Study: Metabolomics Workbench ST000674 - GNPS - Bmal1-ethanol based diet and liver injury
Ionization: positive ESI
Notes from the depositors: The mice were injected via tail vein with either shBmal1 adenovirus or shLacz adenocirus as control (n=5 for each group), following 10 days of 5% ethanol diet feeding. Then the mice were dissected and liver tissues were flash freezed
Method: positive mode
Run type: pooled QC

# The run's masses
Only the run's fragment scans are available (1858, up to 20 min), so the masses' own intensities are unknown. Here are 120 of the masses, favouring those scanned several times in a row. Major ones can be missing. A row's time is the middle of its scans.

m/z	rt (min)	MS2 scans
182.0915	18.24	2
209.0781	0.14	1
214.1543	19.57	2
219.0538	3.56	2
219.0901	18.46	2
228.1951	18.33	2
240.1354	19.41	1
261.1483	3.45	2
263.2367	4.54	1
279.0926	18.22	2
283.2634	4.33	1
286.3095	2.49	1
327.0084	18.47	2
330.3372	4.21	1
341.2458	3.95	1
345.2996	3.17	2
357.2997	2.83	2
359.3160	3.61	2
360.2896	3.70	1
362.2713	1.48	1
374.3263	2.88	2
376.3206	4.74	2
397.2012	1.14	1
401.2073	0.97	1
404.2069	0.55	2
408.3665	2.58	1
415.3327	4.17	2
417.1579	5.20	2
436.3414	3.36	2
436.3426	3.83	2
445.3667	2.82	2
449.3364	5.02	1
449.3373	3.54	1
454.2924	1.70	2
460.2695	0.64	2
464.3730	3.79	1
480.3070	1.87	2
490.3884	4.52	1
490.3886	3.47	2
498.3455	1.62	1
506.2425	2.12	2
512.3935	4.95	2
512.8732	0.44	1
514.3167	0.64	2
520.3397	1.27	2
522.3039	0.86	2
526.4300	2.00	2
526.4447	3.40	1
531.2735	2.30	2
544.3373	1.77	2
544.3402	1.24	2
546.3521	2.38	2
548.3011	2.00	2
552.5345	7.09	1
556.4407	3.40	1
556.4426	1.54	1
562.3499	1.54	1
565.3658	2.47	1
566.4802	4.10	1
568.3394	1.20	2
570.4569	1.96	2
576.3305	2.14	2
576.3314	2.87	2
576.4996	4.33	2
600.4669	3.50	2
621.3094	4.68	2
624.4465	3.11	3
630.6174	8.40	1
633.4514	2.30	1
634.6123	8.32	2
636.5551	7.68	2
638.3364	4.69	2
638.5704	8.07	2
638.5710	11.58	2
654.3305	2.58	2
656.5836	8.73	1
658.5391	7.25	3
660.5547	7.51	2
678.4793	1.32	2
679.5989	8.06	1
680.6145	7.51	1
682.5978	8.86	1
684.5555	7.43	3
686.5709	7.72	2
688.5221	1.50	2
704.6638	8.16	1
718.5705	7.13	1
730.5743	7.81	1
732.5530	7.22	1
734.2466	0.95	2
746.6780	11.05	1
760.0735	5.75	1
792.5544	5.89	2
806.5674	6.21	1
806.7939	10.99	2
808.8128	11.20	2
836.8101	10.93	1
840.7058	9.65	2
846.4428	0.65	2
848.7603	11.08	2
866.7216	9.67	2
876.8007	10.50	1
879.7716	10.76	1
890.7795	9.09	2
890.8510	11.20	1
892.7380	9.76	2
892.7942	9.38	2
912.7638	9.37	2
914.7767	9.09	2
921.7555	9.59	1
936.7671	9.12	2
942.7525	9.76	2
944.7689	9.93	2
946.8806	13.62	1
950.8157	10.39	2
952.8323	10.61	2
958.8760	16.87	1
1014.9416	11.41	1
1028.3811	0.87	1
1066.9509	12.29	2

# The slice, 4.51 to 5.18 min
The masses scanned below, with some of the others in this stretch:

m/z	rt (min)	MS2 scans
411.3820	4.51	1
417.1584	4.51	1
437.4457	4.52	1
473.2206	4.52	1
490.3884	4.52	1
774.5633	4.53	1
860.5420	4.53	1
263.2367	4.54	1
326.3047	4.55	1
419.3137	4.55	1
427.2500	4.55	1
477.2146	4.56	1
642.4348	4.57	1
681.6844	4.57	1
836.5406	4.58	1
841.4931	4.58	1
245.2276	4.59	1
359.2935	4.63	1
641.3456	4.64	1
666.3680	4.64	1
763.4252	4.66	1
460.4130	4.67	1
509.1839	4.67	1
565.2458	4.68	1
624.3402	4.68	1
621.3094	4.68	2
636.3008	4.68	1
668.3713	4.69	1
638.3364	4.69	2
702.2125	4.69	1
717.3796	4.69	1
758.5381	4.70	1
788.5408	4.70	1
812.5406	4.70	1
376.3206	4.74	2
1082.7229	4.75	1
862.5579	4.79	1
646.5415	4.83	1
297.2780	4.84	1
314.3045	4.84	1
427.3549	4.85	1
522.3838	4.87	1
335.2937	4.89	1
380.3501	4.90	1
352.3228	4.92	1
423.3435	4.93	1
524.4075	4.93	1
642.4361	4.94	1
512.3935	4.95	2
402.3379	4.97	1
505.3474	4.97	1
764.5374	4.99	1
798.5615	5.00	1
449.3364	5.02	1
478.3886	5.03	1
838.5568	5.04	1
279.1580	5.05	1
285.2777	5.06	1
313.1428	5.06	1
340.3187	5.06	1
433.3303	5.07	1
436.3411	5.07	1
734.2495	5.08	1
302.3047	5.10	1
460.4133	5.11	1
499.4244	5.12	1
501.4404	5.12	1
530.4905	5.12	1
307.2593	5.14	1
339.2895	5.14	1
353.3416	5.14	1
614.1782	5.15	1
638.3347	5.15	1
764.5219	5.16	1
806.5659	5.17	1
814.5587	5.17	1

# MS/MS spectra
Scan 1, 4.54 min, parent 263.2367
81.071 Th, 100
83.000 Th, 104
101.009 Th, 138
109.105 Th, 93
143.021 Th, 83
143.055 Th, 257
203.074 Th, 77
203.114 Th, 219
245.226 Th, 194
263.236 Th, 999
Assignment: The ion is C18H31O+. A better scan would help confirm this.

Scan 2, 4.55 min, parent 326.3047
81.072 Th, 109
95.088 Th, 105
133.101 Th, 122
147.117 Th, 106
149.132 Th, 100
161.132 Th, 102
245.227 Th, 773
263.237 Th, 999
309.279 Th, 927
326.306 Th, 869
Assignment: Ion C20H40NO2+, likely [M+NH4]+ of C20H36O2; structure open. (p = 0.78). Likely class: Fatty Acyls.
Peak assignments: m/z 326.306 C20H40NO2+ precursor | m/z 309.279 C20H37O2+ (loss of NH3) | m/z 263.237 C18H31O+ | m/z 245.227 C18H29+ | m/z 161.132 C12H17+ | m/z 149.132 C11H17+ | m/z 147.117 C11H15+ | m/z 133.101 C10H13+

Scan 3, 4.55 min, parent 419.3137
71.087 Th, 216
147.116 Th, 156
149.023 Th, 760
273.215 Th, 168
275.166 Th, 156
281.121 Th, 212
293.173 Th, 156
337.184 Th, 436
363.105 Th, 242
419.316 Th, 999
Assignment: Best ion formula, uncertain: C26H43O4+.

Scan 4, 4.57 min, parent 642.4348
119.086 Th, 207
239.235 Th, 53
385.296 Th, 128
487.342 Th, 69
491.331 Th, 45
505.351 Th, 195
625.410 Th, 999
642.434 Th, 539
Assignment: Precursor loses NH3 to 625.410. Small ions: 119.086 C9H11+.

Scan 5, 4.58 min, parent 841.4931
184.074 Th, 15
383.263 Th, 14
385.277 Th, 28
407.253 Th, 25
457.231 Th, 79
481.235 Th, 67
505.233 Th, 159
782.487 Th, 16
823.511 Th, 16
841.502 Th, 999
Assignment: Best ion formula, uncertain: C46H75NaO10P+.
Peak assignments: m/z 841.502 C46H75NaO10P+ precursor | m/z 505.233 C25H39NaO7P+ | m/z 407.253 C18H41NaO6P+

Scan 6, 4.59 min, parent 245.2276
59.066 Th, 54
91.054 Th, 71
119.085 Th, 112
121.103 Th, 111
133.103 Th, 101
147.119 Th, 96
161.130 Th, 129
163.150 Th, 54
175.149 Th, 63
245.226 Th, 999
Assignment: Small ions: 119.085 C9H11+, 91.054 C7H7+.

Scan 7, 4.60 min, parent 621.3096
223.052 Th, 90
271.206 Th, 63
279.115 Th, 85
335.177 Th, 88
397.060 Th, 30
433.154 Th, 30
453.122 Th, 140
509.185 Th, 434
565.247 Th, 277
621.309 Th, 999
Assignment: Ion C33H51O7P2+, likely [M+H]+ of C33H50O7P2; structure open. (p = 0.95). Likely class: Benzene and substituted derivatives.
Peak assignments: m/z 621.309 C33H51O7P2+ precursor | m/z 565.247 C29H43O7P2+ (loss of C4H8) | m/z 509.185 C25H35O7P2+ | m/z 453.122 C21H27O7P2+ | m/z 433.154 C19H31O7P2+ | m/z 397.060 C17H19O7P2+ | m/z 279.115 C15H20O3P+ | m/z 271.206 C19H27O+ | m/z 223.052 C11H12O3P+

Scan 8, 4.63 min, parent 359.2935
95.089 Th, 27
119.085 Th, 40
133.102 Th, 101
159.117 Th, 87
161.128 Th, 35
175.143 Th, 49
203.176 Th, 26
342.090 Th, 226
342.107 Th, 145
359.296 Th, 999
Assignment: The ion is C24H39O2+. This ion alone may not settle the call.

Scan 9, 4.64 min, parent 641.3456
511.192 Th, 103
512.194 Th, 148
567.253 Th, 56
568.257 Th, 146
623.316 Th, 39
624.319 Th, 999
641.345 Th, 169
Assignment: Precursor loses NH3 to 624.319. Tentative formulas, best first: C26H54N2NaO14+ 0.18.

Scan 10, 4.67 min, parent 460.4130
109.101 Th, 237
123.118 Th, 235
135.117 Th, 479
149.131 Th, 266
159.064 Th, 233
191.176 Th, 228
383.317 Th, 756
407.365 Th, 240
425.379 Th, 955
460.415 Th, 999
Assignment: Best ion formula, uncertain: C30H54NO2+. The call may need more than this one scan. (p = 0.71).
Peak assignments: m/z 460.415 C30H54NO2+ precursor | m/z 425.379 C30H49O+ (loss of H2O + NH3) | m/z 135.117 C10H15+ | m/z 123.118 C9H15+ | m/z 109.101 C8H13+
Possible structures for C30H50O2 [M+NH4]+ (probability): Uvaol, CC1CCC2(CO)CCC3(C)C(=CCC4C5(C)CCC(O)C(C)(C)C5CCC43C)C2C1C: 0.08 | Betulin, C=C(C)C1CCC2(CO)CCC3(C)C(CCC4C5(C)CCC(O)C(C)(C)C5CCC43C)C12: 0.06 | 3-epi-glochidiol, C=C(C)C1CCC2(C)CCC3(C)C(CCC4C5(C)C(O)CC(O)C(C)(C)C5CCC43C)C12: 0.04 | 11beta-Hydroxylupeol, C=C(C)C1CCC2(C)CCC3(C)C(CC(O)C4C5(C)CCC(O)C(C)(C)C5CCC43C)C12: 0.03 | C=C(CO)C1CCC2(C)CCC3(C)C(CCC4C5(C)CCCC(C)(CO)C5CCC43C)C12: 0.03 | not listed: 0.76

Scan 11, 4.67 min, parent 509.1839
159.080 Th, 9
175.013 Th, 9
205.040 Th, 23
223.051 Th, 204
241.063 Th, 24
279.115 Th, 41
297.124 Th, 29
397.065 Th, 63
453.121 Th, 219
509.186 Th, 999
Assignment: Reads as metal adduct ion. (p = 0.66)

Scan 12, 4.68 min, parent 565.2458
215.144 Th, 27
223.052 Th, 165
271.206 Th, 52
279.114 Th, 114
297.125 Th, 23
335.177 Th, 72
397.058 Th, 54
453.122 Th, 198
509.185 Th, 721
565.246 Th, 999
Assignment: Best ion formula, uncertain: C29H43O7P2+. (p = 0.58).
Peak assignments: m/z 565.246 C29H43O7P2+ precursor | m/z 509.185 C25H35O7P2+ (loss of C4H8) | m/z 453.122 C21H27O7P2+ | m/z 279.114 C8H25O6P2+ | m/z 271.206 C19H27O+ | m/z 223.052 C11H12O3P+

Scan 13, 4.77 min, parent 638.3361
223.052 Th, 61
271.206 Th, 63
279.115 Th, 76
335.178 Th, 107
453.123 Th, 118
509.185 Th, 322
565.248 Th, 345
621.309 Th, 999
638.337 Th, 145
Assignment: Elutes with scan 7, and together they fit one molecule, C33H50O7P2, as [M+H]+ there and [M+NH4]+ here. The ion is then C33H54NO7P2+.
Peak assignments: m/z 638.337 C33H54NO7P2+ precursor | m/z 621.309 C33H51O7P2+ (loss of NH3) | m/z 565.248 C29H43O7P2+ (loss of C4H11N) | m/z 509.185 C25H35O7P2+ | m/z 453.123 C21H27O7P2+ | m/z 335.178 C19H28O3P+ | m/z 279.115 C15H20O3P+ | m/z 271.206 C19H27O+ | m/z 223.052 C11H12O3P+
Possible structures for C33H50O7P2 [M+NH4]+ (probability): CC(C)(C)c1ccc(OP2OCC3(CO2)COP(=O)(Oc2ccc(C(C)(C)C)cc2C(C)(C)C)OC3)c(C(C)(C)C)c1: 0.39 | not listed: 0.61

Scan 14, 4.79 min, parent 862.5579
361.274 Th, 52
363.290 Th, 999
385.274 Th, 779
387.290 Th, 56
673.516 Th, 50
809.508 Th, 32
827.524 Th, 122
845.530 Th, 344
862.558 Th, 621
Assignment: Best ion formula, uncertain: C48H81NO10P+.
Peak assignments: m/z 862.558 C48H81NO10P+ precursor | m/z 827.524 C48H76O9P+ (loss of H2O + NH3) | m/z 387.290 C25H39O3+ | m/z 363.290 C23H39O3+ | m/z 361.274 C23H37O3+

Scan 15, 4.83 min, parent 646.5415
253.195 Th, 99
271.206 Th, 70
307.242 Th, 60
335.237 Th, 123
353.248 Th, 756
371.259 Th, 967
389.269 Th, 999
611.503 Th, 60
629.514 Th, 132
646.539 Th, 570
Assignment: Best ion formula, uncertain: C40H72NO5+. (p = 0.65).
Peak assignments: m/z 646.539 C40H72NO5+ precursor | m/z 629.514 C40H69O5+ (loss of NH3) | m/z 611.503 C40H67O4+ (loss of H2O + NH3) | m/z 389.269 C24H37O4+ | m/z 353.248 C24H33O2+ | m/z 335.237 C24H31O+ | m/z 307.242 C23H31+ | m/z 271.206 C19H27O+ | m/z 253.195 C19H25+

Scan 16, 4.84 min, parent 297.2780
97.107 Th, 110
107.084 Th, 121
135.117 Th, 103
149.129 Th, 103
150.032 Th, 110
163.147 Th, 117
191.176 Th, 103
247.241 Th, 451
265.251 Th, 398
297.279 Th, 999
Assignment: The ion is C19H37O2+.

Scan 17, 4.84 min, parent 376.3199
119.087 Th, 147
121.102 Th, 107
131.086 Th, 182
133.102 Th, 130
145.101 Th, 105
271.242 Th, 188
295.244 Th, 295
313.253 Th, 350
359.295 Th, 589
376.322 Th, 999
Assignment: Best ion formula, uncertain: C24H42NO2+. This ion alone may not settle the call. (p = 0.89).
Peak assignments: m/z 376.322 C24H42NO2+ precursor | m/z 359.295 C24H39O2+ (loss of NH3) | m/z 313.253 C22H33O+ | m/z 295.244 C22H31+ | m/z 271.242 C20H31+ | m/z 145.101 C11H13+ | m/z 133.102 C10H13+ | m/z 131.086 C10H11+ | m/z 121.102 C9H13+ | m/z 119.087 C9H11+

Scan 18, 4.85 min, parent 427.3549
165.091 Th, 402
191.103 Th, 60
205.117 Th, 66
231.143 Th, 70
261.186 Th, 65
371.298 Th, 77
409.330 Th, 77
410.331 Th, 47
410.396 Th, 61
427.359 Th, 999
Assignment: Best ion formula, uncertain: C29H47O2+.

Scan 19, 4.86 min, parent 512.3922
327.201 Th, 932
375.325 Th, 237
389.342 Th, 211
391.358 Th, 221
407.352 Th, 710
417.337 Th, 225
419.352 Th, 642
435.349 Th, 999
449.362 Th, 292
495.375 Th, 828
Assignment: Best ion formula, uncertain: C29H54NO6+. (p = 0.69).
Peak assignments: m/z 449.362 C28H49O4+ (loss of CH5NO2) | m/z 435.349 C27H47O4+ (loss of C2H7NO2) | m/z 419.352 C27H47O3+ (loss of C2H7NO3) | m/z 417.337 C27H45O3+ | m/z 407.352 C26H47O3+ | m/z 391.358 C26H47O2+ | m/z 389.342 C26H45O2+ | m/z 375.325 C25H43O2+

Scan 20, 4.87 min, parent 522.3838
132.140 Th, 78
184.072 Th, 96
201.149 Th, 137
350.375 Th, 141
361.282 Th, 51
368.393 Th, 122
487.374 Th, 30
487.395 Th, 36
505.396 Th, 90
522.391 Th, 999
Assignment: No annotation.

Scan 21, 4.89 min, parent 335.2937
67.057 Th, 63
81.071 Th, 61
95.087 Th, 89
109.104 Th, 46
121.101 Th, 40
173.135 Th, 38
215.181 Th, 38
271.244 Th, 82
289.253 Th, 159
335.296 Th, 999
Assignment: Likely the lipid FA 20:3 ethyl ester (C22H38O2, [M+H]+).

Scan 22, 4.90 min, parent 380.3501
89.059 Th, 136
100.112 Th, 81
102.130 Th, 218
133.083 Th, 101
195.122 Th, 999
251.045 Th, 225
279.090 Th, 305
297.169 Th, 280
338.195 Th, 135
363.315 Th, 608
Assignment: Small ions: 100.112 C6H14N+, 89.059 C4H9O2+.

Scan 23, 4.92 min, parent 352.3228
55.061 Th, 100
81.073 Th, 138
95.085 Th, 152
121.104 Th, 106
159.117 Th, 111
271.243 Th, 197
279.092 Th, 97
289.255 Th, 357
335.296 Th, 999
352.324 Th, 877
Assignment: Precursor loses NH3 to 335.296. Small ions: 95.085 C7H11+.

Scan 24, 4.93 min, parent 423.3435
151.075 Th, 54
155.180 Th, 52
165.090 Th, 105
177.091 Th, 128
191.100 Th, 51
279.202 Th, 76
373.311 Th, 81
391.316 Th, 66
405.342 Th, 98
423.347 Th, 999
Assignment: Small ions: 155.180 C11H23+.

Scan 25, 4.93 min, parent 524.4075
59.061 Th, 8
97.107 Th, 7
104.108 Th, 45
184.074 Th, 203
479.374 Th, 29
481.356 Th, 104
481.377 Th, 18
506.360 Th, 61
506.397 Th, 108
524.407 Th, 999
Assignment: Tentatively Edelfosine, CCCCCCCCCCCCCCCCCCOCC(COP(=O)([O-])OCC[N+](C)(C)C)OC or a related isomer (C27H58NO6P, [M+H]+). (p = 0.63). Likely class: Glycerophospholipids.
Peak assignments: m/z 524.407 C27H59NO6P+ precursor | m/z 506.397 C27H57NO5P+ (loss of H2O) | m/z 184.074 C5H15NO4P+ | m/z 104.108 C5H14NO+

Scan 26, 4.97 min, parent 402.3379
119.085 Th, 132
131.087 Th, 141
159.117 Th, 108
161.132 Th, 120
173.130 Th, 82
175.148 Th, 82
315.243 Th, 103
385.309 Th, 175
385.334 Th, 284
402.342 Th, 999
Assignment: Small ions: 159.117 C12H15+.

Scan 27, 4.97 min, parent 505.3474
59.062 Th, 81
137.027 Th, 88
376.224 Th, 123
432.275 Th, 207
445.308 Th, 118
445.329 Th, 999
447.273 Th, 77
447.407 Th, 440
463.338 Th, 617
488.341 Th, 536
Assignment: Precursor loses C2H2O to 463.338, C2H4O2 to 445.329.

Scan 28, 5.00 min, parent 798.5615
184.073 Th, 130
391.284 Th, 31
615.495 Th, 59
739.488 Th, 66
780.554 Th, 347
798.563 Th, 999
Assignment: Ion C44H81NO9P+, likely [M+H]+ of C44H80NO9P; structure open. (p = 0.88). Likely class: Glycerophospholipids.
Peak assignments: m/z 798.563 C44H81NO9P+ precursor | m/z 780.554 C44H79NO8P+ (loss of H2O) | m/z 391.284 C24H39O4+ | m/z 184.073 C5H15NO4P+

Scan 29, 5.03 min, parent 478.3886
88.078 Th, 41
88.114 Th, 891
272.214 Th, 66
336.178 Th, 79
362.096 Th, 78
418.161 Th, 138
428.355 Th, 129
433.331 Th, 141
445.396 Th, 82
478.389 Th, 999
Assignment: Best ion formula, uncertain: C29H52NO4+. A better scan would help confirm this.

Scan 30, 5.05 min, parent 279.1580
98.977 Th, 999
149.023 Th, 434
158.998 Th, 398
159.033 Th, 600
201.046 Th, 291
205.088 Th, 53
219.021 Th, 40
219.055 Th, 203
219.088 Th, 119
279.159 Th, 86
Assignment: The ion is C16H23O4+. May be an in-source fragment. Some main peaks are unassigned, so the spectrum may be mixed.

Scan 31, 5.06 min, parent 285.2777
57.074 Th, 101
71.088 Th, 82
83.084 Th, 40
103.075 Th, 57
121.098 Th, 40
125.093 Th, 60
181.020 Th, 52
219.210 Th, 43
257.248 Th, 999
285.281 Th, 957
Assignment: Best ion formula, uncertain: C18H37O2+. This ion alone may not settle the call. (p = 0.69).
Peak assignments: m/z 285.281 C18H37O2+ precursor | m/z 257.248 C16H33O2+ (loss of C2H4) | m/z 103.075 C5H11O2+

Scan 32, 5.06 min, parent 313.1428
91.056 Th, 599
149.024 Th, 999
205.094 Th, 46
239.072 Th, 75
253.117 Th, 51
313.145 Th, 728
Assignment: Likely Benzyl butyl phthalate, CCCCOC(=O)c1ccccc1C(=O)OCc1ccccc1 or a close isomer (C19H20O4, [M+H]+). (p = 0.80). Likely class: Benzene and substituted derivatives. A better scan would help confirm this.
Peak assignments: m/z 313.145 C19H21O4+ precursor | m/z 149.024 C8H5O3+

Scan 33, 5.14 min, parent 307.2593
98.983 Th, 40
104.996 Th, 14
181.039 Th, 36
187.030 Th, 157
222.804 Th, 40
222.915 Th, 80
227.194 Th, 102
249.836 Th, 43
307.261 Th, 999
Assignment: The ion is C18H36NaO2+. This ion alone may not settle the call.

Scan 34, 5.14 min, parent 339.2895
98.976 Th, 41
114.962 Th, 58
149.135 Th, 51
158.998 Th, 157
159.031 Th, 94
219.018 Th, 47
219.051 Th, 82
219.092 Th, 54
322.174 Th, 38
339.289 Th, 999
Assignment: Best ion formula, uncertain: C21H39O3+. May be an in-source fragment.

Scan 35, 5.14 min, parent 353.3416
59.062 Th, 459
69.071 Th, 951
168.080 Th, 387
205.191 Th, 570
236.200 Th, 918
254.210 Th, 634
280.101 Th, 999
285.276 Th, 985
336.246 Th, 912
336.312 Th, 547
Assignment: No confident match or formula.

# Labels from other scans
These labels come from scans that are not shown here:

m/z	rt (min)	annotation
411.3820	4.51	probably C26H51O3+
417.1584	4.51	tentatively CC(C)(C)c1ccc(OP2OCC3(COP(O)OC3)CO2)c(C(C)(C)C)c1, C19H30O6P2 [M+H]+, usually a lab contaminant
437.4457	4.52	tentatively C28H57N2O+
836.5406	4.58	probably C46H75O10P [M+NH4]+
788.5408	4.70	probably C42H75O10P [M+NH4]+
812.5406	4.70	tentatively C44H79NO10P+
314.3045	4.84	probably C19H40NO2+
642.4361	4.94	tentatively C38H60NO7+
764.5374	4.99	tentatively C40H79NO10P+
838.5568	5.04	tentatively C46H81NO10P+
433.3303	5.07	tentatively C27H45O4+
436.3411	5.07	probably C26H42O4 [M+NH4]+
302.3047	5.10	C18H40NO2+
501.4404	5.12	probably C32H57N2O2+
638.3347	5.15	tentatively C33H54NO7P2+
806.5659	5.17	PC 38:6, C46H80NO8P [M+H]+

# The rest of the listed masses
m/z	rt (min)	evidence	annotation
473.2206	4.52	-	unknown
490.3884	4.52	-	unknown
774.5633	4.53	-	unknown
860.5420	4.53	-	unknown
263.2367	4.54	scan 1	probably C18H31O+
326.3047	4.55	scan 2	probably C20H36O2 [M+NH4]+
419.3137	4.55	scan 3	tentatively C26H43O4+
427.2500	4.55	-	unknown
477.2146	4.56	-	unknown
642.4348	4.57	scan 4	unknown
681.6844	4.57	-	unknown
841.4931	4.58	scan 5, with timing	probably [M+Na]+ of the molecule that gives 836.5406 (C46H75O10P)
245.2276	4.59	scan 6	unknown
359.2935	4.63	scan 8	probably C24H39O2+
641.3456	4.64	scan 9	unknown
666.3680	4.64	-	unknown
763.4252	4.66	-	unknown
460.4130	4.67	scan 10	tentatively C30H54NO2+
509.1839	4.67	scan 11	probably a metal adduct ion
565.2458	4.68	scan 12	tentatively C29H43O7P2+
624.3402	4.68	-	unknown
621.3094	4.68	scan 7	probably C33H50O7P2 [M+H]+
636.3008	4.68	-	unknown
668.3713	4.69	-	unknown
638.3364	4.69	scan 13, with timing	probably [M+NH4]+ of the molecule that gives 621.3094 (C33H50O7P2)
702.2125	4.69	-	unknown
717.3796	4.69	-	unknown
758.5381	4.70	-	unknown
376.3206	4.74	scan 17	tentatively C24H42NO2+
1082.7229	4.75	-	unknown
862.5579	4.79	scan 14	tentatively C48H81NO10P+
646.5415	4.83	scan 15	tentatively C40H72NO5+
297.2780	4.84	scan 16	probably C19H37O2+
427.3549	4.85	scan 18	tentatively C29H47O2+
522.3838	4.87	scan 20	unknown
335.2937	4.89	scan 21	likely FA 20:3 ethyl ester, C22H38O2 [M+H]+
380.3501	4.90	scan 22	unknown
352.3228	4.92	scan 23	unknown
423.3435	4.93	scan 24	unknown
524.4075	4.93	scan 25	tentatively Edelfosine or an isomer, C27H58NO6P [M+H]+
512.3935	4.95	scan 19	tentatively C29H54NO6+
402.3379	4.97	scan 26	unknown
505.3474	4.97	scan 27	unknown
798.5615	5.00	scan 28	probably C44H80NO9P [M+H]+
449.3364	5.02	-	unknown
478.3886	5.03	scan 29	tentatively C29H52NO4+
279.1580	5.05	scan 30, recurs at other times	probably C16H23O4+ (the spectrum may be mixed) (perhaps background, or a peak's tail)
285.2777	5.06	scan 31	tentatively C18H37O2+
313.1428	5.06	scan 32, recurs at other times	likely Benzyl butyl phthalate or an isomer, C19H20O4 [M+H]+, usually a lab contaminant (perhaps background, or a peak's tail)
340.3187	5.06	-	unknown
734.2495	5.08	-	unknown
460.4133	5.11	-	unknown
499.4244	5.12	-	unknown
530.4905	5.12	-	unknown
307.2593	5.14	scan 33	probably C18H36NaO2+
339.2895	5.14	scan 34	tentatively C21H39O3+
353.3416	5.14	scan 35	unknown
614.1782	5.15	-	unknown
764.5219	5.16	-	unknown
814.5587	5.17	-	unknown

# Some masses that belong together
- At 4.58 min, 2 masses probably come from one molecule, C46H75O10P: 836.5406 [M+NH4]+ and 841.4931 [M+Na]+.
- At 4.68 min, 2 masses probably come from one molecule, C33H50O7P2: 621.3094 [M+H]+ and 638.3364 [M+NH4]+.